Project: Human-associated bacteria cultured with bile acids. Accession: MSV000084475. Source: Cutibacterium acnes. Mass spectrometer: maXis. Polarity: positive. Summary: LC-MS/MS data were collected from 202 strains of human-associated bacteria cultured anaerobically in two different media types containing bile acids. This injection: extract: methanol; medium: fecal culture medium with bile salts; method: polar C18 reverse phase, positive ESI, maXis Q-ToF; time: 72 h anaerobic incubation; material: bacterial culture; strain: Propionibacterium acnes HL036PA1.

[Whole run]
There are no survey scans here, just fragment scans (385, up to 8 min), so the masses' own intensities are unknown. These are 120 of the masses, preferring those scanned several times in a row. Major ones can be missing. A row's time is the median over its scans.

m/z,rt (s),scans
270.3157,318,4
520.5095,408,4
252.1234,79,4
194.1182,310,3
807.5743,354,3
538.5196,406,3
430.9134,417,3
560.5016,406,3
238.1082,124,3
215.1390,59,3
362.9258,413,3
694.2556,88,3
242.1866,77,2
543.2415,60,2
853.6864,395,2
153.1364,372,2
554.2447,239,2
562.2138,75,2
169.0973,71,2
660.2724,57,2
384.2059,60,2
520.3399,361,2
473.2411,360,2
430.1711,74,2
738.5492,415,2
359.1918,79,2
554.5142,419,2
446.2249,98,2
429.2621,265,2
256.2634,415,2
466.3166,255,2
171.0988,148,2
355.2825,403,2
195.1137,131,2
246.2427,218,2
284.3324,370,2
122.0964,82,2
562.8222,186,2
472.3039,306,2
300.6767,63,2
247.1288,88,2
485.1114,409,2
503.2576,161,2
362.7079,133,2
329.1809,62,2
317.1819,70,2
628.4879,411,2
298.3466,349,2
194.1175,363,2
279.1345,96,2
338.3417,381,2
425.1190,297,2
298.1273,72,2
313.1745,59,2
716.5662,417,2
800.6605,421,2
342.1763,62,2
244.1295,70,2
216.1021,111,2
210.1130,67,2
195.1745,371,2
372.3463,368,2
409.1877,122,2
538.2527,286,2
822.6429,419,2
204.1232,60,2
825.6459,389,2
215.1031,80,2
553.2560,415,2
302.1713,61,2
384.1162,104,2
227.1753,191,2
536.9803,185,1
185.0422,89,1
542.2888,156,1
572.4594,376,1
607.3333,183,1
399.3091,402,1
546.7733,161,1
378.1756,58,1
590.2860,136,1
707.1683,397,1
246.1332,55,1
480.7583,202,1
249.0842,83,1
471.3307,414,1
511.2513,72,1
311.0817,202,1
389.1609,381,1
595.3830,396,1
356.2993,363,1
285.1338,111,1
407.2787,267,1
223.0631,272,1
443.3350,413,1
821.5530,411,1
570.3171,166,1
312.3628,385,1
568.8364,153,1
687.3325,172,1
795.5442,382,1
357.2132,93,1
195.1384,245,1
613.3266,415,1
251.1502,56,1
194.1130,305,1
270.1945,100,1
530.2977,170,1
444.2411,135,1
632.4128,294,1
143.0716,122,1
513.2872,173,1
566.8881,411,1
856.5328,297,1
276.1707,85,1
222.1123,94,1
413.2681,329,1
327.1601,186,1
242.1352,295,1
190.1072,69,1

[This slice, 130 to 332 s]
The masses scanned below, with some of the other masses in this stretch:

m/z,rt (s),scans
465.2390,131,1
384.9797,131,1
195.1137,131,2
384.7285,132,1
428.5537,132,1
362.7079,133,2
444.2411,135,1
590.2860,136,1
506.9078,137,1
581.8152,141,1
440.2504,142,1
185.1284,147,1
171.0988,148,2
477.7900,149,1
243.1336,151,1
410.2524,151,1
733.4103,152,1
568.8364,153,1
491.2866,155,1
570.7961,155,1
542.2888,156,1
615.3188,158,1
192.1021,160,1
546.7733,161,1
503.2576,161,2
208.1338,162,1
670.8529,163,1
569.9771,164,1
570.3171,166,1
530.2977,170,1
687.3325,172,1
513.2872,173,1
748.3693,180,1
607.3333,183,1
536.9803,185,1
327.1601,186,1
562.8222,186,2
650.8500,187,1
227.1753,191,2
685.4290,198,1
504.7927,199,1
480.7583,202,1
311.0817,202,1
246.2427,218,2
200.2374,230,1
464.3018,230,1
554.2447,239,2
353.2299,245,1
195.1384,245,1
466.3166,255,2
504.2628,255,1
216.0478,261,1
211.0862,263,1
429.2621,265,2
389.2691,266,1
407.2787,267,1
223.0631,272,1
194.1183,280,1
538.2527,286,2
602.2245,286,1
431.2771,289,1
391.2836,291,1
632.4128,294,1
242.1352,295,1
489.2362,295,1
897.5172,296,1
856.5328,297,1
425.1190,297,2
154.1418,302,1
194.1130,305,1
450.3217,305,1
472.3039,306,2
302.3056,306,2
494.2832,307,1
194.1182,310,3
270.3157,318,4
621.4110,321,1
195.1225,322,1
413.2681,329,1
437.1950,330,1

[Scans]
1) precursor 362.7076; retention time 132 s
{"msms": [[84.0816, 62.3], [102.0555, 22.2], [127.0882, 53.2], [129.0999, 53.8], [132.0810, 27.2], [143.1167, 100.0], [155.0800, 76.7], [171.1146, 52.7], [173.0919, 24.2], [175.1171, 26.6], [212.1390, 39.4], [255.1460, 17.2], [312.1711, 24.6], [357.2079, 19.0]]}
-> Low-mass fragments fit 132.0810 C9H10N+, 102.0555 C4H8NO2+, 84.0816 C5H10N+. Commonly read as 84.0816 (lysine or pipecolate immonium), though other structures fit.

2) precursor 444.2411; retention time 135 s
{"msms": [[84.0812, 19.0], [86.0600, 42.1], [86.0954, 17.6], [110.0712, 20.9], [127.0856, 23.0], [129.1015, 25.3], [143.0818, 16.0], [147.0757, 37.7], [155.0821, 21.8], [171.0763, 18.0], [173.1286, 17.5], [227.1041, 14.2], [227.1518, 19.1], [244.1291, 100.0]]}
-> Low-mass fragments fit 171.0763 C7H11N2O3+, 147.0757 C5H11N2O3+, 86.0600 C4H8NO+, 84.0812 C5H10N+. Commonly read as 84.0812 (lysine or pipecolate immonium), though other structures fit.

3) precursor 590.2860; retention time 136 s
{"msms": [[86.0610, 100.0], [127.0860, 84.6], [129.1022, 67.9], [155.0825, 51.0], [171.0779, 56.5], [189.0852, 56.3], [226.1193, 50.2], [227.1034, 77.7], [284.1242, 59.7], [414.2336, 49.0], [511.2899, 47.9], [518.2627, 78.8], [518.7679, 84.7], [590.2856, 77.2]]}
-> Low-mass fragments fit 86.0610 C4H8NO+.

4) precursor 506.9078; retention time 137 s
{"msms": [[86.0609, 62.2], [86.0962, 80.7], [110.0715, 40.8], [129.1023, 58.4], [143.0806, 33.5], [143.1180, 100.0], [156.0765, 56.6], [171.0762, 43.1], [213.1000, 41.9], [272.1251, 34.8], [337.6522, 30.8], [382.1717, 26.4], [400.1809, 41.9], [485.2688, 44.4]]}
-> Low-mass fragments fit 171.0762 C7H11N2O3+, 156.0765 C6H10N3O2+, 143.0806 C6H11N2O2+, 86.0962 C5H12N+, 86.0609 C4H8NO+. Commonly read as 86.0962 (leucine or isoleucine immonium), though other structures fit.

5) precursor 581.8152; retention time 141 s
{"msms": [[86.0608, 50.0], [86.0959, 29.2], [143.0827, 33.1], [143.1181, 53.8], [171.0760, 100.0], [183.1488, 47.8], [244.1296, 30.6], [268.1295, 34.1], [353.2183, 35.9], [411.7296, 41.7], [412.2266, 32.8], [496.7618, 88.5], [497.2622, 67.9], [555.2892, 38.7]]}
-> Low-mass fragments fit 171.0760 C7H11N2O3+, 143.1181 C7H15N2O+, 86.0959 C5H12N+, 86.0608 C4H8NO+. Commonly read as 86.0959 (leucine or isoleucine immonium), though other structures fit.

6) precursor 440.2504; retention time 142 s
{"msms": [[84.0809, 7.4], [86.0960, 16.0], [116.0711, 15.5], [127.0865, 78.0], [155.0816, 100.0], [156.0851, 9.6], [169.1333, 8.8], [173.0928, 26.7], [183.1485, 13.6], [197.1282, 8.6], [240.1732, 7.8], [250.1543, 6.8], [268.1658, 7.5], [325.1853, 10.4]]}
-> [M+H]+ of C20H33N5O6; a weak lead is CC(C)CC(NC(=O)C1CCCN1C(=O)CN)C(=O)NCC(=O)N1CCCC1C(=O)O or something close to it. Confidence 0.51. Likely class: Polypeptides.
Candidates for C20H33N5O6 [M+H]+, with the chance of each: CC(C)CC(NC(=O)C1CCCN1C(=O)CN)C(=O)NCC(=O)N1CCCC1C(=O)O, p=0.39; CCC(C)C(NC(=O)C1CCCN1C(=O)CN)C(=O)NCC(=O)N1CCCC1C(=O)O, p=0.15; none of these, p=0.46
Peak assignments: 325.1853: C15H25N4O4+; 268.1658: C13H22N3O3+; 250.1543: C13H20N3O2+; 240.1732: C17H22N+; 197.1282: C10H17N2O2+; 183.1485: C10H19N2O+; 173.0928: C7H13N2O3+; 169.1333: C9H17N2O+; 155.0816: C7H11N2O2+; 127.0865: C6H11N2O+; 116.0711: C5H10NO2+; 86.0960: C5H12N+; 84.0809: C5H10N+

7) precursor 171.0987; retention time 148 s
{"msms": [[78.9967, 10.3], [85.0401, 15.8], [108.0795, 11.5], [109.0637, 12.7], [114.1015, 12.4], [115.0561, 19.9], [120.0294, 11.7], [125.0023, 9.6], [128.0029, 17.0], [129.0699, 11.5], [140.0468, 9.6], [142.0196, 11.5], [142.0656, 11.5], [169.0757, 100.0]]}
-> Unassigned.

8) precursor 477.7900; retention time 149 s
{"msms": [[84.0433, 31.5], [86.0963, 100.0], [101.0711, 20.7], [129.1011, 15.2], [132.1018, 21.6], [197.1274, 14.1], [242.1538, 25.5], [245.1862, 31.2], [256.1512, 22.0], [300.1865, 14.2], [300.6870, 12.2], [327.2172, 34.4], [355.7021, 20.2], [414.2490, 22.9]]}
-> Low-mass fragments fit 101.0711 C4H9N2O+, 86.0963 C5H12N+. Commonly read as 86.0963 (leucine or isoleucine immonium), though other structures fit.

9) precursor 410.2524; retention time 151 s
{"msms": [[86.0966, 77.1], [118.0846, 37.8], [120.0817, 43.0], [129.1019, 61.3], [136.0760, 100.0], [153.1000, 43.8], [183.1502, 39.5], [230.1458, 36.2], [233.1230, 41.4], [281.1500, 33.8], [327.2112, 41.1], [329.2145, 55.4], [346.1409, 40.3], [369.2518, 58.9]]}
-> Low-mass fragments fit 136.0760 C8H10NO+, 120.0817 C8H10N+, 86.0966 C5H12N+. Commonly read as 136.0760 (tyrosine immonium), 120.0817 (phenylalanine immonium), 86.0966 (leucine or isoleucine immonium), though other structures fit.

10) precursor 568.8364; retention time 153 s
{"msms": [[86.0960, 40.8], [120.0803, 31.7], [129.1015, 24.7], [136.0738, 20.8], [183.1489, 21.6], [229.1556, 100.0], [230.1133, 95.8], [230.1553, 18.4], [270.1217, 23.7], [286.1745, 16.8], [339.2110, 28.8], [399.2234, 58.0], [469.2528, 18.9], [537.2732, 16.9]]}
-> Low-mass fragments fit 120.0803 C8H10N+, 86.0960 C5H12N+. Commonly read as 120.0803 (phenylalanine immonium), though other structures fit.

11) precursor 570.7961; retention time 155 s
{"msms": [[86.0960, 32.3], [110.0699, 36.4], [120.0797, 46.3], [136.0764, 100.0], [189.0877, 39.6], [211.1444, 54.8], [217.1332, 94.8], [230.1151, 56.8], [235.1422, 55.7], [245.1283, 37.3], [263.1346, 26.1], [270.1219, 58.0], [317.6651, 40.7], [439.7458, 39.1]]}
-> Low-mass fragments fit 136.0764 C8H10NO+, 86.0960 C5H12N+. Commonly read as 136.0764 (tyrosine immonium), 86.0960 (leucine or isoleucine immonium), though other structures fit.

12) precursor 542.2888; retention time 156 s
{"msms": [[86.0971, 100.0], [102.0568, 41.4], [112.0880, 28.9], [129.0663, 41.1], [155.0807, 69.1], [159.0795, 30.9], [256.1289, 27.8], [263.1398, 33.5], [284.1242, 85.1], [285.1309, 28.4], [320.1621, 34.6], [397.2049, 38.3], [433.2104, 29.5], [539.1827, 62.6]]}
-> Low-mass fragments fit 86.0971 C5H12N+. Commonly read as 86.0971 (leucine or isoleucine immonium), though other structures fit.

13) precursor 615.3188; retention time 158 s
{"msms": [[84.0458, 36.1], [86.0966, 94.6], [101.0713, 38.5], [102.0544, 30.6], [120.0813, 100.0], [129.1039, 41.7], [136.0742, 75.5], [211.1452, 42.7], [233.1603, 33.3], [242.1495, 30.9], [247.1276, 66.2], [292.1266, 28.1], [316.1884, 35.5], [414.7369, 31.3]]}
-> Low-mass fragments fit 120.0813 C8H10N+, 102.0544 C4H8NO2+, 101.0713 C4H9N2O+, 86.0966 C5H12N+. Commonly read as 120.0813 (phenylalanine immonium), 86.0966 (leucine or isoleucine immonium), though other structures fit.

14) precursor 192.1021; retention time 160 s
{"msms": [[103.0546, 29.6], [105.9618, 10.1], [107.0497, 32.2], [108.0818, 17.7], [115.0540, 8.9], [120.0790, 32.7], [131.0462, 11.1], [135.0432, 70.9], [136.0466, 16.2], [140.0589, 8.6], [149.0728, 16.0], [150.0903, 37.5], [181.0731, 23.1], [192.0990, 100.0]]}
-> Low-mass fragments fit 115.0540 C9H7+, 107.0497 C7H7O+, 103.0546 C8H7+.

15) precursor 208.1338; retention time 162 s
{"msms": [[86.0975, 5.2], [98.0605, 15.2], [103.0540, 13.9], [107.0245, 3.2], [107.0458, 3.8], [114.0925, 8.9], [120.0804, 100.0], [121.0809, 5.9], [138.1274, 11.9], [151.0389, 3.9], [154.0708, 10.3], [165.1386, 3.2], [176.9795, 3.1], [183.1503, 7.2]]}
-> Composition C12H18NO2+; not identified further. This scan alone may not settle the call. Confidence 0.98.
Peak assignments: 138.1274: C9H16N+; 120.0804: C8H10N+; 103.0540: C8H7+; 98.0605: C5H8NO+

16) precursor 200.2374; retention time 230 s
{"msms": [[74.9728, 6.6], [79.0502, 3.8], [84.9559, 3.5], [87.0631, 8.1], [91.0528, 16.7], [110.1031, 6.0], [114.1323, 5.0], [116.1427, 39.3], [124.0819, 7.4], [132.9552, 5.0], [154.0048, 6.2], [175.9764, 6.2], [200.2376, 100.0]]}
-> Tentative composition C13H30N+.

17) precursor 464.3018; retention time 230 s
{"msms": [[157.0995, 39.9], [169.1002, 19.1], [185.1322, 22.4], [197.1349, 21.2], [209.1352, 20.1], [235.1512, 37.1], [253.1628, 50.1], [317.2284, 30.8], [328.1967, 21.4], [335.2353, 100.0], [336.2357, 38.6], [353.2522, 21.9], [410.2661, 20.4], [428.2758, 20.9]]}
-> Composition C26H42NO6+; not identified further.

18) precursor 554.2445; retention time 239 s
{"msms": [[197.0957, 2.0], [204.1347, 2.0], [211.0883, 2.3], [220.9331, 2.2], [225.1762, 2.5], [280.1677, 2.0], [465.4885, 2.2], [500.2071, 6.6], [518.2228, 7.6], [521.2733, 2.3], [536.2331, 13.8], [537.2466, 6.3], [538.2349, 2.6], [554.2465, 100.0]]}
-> Losses from the precursor: H2O to 536.2331, 2 H2O to 518.2228.

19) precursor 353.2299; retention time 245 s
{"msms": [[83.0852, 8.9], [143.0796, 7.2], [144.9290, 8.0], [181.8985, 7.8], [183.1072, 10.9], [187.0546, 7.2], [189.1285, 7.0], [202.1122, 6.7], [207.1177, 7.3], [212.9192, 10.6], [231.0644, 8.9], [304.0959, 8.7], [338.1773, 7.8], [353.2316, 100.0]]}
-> Tentative composition C20H33O5+. This scan alone may not settle the call.

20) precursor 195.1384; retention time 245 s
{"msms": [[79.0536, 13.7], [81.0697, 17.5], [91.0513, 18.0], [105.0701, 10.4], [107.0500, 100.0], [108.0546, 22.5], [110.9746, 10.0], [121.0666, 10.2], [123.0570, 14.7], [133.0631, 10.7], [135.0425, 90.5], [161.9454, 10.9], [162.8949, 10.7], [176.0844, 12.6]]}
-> Likely formula C12H18O2 ([M+H]+, ion C12H19O2+). Some main peaks are unassigned, so the spectrum may be mixed.

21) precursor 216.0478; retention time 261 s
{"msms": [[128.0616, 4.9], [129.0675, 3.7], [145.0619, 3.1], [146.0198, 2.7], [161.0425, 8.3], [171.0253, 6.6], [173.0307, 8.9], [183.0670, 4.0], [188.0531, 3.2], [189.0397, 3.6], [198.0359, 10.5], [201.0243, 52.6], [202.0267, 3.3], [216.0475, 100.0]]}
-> Likely formula C12H9NOS ([M+H]+, ion C12H10NOS+). This scan alone may not settle the call. Confidence 0.77.
Peak assignments: 216.0475: C12H10NOS+ precursor; 201.0243: C11H7NOS+•; 188.0531: C11H10NS+; 171.0253: C11H7S+; 161.0425: C10H9S+

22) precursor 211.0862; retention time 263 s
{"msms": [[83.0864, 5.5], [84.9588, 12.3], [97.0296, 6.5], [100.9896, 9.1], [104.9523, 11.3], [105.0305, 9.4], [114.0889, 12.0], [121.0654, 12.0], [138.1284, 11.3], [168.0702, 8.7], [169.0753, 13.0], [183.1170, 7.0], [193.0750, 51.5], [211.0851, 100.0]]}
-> Composition C13H11N2O+; not identified further. This scan alone may not settle the call.

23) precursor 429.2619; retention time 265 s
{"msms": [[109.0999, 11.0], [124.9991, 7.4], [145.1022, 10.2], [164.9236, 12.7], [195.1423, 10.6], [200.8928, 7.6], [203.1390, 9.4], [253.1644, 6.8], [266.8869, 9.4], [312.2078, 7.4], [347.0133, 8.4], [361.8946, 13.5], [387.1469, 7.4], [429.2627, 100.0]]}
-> Tentative composition C24H38NaO5+. This scan alone may not settle the call.

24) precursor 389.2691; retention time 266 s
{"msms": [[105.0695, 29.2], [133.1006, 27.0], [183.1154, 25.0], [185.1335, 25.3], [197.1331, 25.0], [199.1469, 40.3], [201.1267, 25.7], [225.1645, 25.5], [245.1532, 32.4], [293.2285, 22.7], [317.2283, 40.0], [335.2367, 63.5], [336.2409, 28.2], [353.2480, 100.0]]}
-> Likely 7-Ketodeoxycholic acid, CC(CCC(=O)O)C1CCC2C3C(=O)CC4CC(O)CCC4(C)C3CC(O)C12C (C24H38O5, [M+H-H2O]+). Confidence 0.72. Likely class: Steroids and steroid derivatives.
Candidates, with the chance of each: 7-Ketodeoxycholic acid, CC(CCC(=O)O)C1CCC2C3C(=O)CC4CC(O)CCC4(C)C3CC(O)C12C as [M+H-H2O]+, p=0.72; 9(11),(5beta)-Cholenic acid-3alpha-ol-12-one, CC(CCC(=O)O)C1CCC2C3CCC4CC(O)CCC4(C)C3=CC(=O)C12C as [M+H]+, p=0.04; none of these, p=0.24
Peak assignments: 353.2480: C24H33O2+; 335.2367: C24H31O+; 245.1532: C16H21O2+; 225.1645: C17H21+; 201.1267: C14H17O+; 197.1331: C15H17+; 185.1335: C14H17+; 133.1006: C10H13+; 105.0695: C8H9+

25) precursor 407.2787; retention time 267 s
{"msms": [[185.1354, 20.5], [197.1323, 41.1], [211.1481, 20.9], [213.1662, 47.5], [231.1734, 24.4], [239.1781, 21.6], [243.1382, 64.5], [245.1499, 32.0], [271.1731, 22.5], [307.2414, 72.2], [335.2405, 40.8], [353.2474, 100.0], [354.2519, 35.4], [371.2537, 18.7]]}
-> Composition C24H39O5+; not identified further. This scan alone may not settle the call.

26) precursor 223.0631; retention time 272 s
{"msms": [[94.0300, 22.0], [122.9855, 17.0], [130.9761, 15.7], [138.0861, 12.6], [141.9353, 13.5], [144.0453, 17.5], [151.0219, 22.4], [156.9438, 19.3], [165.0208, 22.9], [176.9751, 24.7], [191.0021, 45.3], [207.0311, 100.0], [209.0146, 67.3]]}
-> Reads as metal adduct ion. Confidence 0.72.

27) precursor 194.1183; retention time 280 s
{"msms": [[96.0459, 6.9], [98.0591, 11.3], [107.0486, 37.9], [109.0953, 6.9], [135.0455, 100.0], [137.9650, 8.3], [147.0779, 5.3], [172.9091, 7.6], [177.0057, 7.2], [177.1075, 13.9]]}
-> Composition C11H16NO2+; not identified further. This scan alone may not settle the call.

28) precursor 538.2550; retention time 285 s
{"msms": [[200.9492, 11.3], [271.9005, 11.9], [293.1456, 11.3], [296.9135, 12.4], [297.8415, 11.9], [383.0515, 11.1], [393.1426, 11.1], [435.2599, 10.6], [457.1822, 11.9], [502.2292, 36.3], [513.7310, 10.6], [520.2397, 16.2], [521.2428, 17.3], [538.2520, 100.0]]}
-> Tentative composition C29H36N3O7+.

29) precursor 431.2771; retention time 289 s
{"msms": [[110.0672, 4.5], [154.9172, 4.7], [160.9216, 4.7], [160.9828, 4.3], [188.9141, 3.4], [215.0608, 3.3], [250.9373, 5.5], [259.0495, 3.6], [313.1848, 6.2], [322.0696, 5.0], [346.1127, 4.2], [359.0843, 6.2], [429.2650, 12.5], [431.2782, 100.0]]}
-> Composition C24H40NaO5+; not identified further. This scan alone may not settle the call.

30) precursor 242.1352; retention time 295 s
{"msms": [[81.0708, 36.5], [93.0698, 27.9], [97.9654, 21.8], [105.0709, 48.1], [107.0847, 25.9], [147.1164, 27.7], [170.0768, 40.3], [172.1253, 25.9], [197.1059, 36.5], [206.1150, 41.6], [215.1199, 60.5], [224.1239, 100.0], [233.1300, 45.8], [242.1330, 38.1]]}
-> Losses from the precursor: H2O to 224.1239, 2 H2O to 206.1150.

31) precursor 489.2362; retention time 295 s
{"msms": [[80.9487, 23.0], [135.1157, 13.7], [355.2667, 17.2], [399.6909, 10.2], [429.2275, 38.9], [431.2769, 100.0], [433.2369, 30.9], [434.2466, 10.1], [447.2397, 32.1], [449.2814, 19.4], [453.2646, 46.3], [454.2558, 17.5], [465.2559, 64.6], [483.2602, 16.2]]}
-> Not annotated.

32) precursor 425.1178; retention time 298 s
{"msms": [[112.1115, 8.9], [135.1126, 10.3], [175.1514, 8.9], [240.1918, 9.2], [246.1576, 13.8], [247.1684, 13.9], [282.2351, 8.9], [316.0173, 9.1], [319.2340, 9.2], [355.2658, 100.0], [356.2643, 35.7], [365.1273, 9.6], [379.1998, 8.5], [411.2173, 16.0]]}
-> Tentative composition C21H22NaO8+. This scan alone may not settle the call. Some main peaks are unassigned, so the spectrum may be mixed.

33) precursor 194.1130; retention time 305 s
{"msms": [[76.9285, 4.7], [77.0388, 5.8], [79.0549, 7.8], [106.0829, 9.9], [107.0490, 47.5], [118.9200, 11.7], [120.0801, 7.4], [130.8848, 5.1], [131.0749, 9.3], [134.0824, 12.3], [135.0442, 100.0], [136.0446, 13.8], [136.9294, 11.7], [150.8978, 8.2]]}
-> Unassigned.

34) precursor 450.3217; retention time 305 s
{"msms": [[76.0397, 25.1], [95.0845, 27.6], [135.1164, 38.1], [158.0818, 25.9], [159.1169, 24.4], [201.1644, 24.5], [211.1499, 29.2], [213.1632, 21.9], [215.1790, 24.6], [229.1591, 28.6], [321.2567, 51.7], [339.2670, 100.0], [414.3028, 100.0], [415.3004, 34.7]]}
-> Glycoursodeoxycholic acid, CC(CCC(=O)NCC(=O)O)C1CCC2C3C(O)CC4CC(O)CCC4(C)C3CCC12C or a close isomer (C26H43NO5, [M+H]+). Confidence 0.95. Likely class: Steroids and steroid derivatives.
Candidates for C26H43NO5 [M+H]+, with the chance of each: Glycoursodeoxycholic acid, CC(CCC(=O)NCC(=O)O)C1CCC2C3C(O)CC4CC(O)CCC4(C)C3CCC12C, p=0.35; glycodeoxycholic acid, CC(CCC(=O)NCC(=O)O)C1CCC2C3CCC4CC(O)CCC4(C)C3CC(O)C12C, p=0.10; Glycohyodeoxycholic acid, CC(CCC(=O)NCC(=O)O)C1CCC2C3CC(O)C4CC(O)CCC4(C)C3CCC12C, p=0.05; none of these, p=0.50
Peak assignments: 339.2670: C24H35O+; 321.2567: C24H33+; 229.1591: C16H21O+; 215.1790: C16H23+; 213.1632: C16H21+; 201.1644: C15H21+; 159.1169: C12H15+; 158.0818: C7H12NO3+; 135.1164: C10H15+; 95.0845: C7H11+; 76.0397: C2H6NO2+

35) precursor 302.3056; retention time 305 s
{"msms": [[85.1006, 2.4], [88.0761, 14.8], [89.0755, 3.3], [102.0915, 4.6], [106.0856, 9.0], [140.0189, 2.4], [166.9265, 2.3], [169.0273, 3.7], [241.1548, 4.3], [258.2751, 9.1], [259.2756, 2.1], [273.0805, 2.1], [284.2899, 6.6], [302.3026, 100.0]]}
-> Low-mass fragments fit 106.0856 C4H12NO2+, 102.0915 C5H12NO+, 88.0761 C4H10NO+, 85.1006 C6H13+.

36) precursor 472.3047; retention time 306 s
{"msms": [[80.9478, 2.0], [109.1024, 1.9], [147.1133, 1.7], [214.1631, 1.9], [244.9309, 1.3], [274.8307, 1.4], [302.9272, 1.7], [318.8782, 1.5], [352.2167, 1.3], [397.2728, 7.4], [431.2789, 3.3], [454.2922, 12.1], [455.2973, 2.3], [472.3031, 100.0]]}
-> Appears at about the same time as scan 34, and together they fit one molecule, C26H43NO5, as [M+H]+ there and [M+Na]+ here. Going by this scan only: [M+Na]+ of C26H43NO5; a weak lead is glycodeoxycholic acid, CC(CCC(=O)NCC(=O)O)C1CCC2C3CCC4CC(O)CCC4(C)C3CC(O)C12C or something close to it. Confidence 0.59. Likely class: Steroids and steroid derivatives.
Candidates for C26H43NO5 [M+Na]+, with the chance of each: glycodeoxycholic acid, CC(CCC(=O)NCC(=O)O)C1CCC2C3CCC4CC(O)CCC4(C)C3CC(O)C12C, p=0.38; Glycohyodeoxycholic acid, CC(CCC(=O)NCC(=O)O)C1CCC2C3CC(O)C4CC(O)CCC4(C)C3CCC12C, p=0.06; CC(=O)NC1CCC2(C)C(C1)CC(O)C1C2CC(O)C2(C)C(C(C)CCC(=O)O)CCC12, p=0.04; none of these, p=0.52
Peak assignments: 472.3031: C26H43NNaO5+ precursor; 454.2922: C26H41NNaO4+

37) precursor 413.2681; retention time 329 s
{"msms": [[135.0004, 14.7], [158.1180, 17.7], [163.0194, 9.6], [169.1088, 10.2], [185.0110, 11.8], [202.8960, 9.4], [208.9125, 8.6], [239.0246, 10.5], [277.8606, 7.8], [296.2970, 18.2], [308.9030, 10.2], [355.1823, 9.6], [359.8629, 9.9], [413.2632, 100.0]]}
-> Tentative composition C24H38NaO4+. This scan alone may not settle the call.

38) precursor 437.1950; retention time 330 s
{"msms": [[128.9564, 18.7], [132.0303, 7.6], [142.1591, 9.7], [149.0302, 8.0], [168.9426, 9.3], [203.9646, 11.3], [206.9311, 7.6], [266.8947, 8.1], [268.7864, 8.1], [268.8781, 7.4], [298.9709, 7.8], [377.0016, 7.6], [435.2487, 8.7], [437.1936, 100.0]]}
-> Tentative composition C24H30NaO6+. This scan alone may not settle the call.

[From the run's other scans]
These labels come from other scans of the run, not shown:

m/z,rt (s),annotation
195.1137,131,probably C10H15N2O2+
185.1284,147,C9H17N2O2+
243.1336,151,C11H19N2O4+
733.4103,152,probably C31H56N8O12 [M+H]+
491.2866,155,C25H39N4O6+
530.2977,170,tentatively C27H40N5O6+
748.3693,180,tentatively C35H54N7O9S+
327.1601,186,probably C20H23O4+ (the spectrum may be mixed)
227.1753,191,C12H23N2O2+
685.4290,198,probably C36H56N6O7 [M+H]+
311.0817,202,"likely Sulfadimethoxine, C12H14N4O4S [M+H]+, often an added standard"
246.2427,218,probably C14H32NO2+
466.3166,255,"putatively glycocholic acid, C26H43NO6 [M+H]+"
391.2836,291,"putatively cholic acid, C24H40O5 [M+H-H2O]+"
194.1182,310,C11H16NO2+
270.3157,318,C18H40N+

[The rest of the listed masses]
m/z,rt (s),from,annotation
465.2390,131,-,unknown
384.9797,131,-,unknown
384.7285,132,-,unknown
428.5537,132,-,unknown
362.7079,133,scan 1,unknown
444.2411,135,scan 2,unknown
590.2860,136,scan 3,unknown
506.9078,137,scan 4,unknown
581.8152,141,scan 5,unknown
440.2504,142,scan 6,"tentatively CC(C)CC(NC(=O)C1CCCN1C(=O)CN)C(=O)NCC(=O)N1CCCC1C(=O)O or an isomer, C20H33N5O6 [M+H]+"
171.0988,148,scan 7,unknown
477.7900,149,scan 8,unknown
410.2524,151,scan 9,unknown
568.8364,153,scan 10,unknown
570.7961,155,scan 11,unknown
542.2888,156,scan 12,unknown
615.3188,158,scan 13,unknown
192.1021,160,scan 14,unknown
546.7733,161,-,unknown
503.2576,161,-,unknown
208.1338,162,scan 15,probably C12H18NO2+
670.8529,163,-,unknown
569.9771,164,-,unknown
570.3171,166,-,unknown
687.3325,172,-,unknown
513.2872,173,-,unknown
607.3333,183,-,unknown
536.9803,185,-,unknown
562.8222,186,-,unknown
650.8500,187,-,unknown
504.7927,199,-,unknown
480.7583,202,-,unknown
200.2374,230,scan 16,tentatively C13H30N+
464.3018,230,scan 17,probably C26H42NO6+
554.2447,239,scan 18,unknown
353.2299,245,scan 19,tentatively C20H33O5+
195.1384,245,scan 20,probably C12H18O2 [M+H]+ (the spectrum may be mixed)
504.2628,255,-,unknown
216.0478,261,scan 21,probably C12H9NOS [M+H]+
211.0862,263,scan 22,probably C13H11N2O+
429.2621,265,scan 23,tentatively C24H38NaO5+
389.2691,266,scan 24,"likely 7-Ketodeoxycholic acid, C24H38O5 [M+H-H2O]+"
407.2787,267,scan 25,probably C24H39O5+
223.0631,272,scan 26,probably a metal adduct ion
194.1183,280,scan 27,probably C11H16NO2+
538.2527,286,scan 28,tentatively C29H36N3O7+
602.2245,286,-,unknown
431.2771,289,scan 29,probably C24H40NaO5+
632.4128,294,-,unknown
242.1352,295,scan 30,unknown
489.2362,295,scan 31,unknown
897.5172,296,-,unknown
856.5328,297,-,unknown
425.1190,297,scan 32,tentatively C21H22NaO8+ (the spectrum may be mixed)
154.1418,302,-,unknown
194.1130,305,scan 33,unknown
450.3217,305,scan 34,"Glycoursodeoxycholic acid or an isomer, C26H43NO5 [M+H]+"
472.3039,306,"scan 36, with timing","tentatively glycodeoxycholic acid or an isomer, C26H43NO5 [M+Na]+, though it may just be [M+Na]+ of the molecule that gives 450.3217 (Glycoursodeoxycholic acid or an isomer)"
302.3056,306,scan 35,unknown
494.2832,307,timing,probably [M+2Na-H]+ of the molecule that gives 450.3217 (Glycoursodeoxycholic acid or an isomer)
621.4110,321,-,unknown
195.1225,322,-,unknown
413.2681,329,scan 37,tentatively C24H38NaO4+
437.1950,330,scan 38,tentatively C24H30NaO6+

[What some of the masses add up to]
- At 305 s, 2 masses probably come from one molecule, Glycoursodeoxycholic acid or an isomer (C26H43NO5): 450.3217 [M+H]+ and 494.2832 [M+2Na-H]+.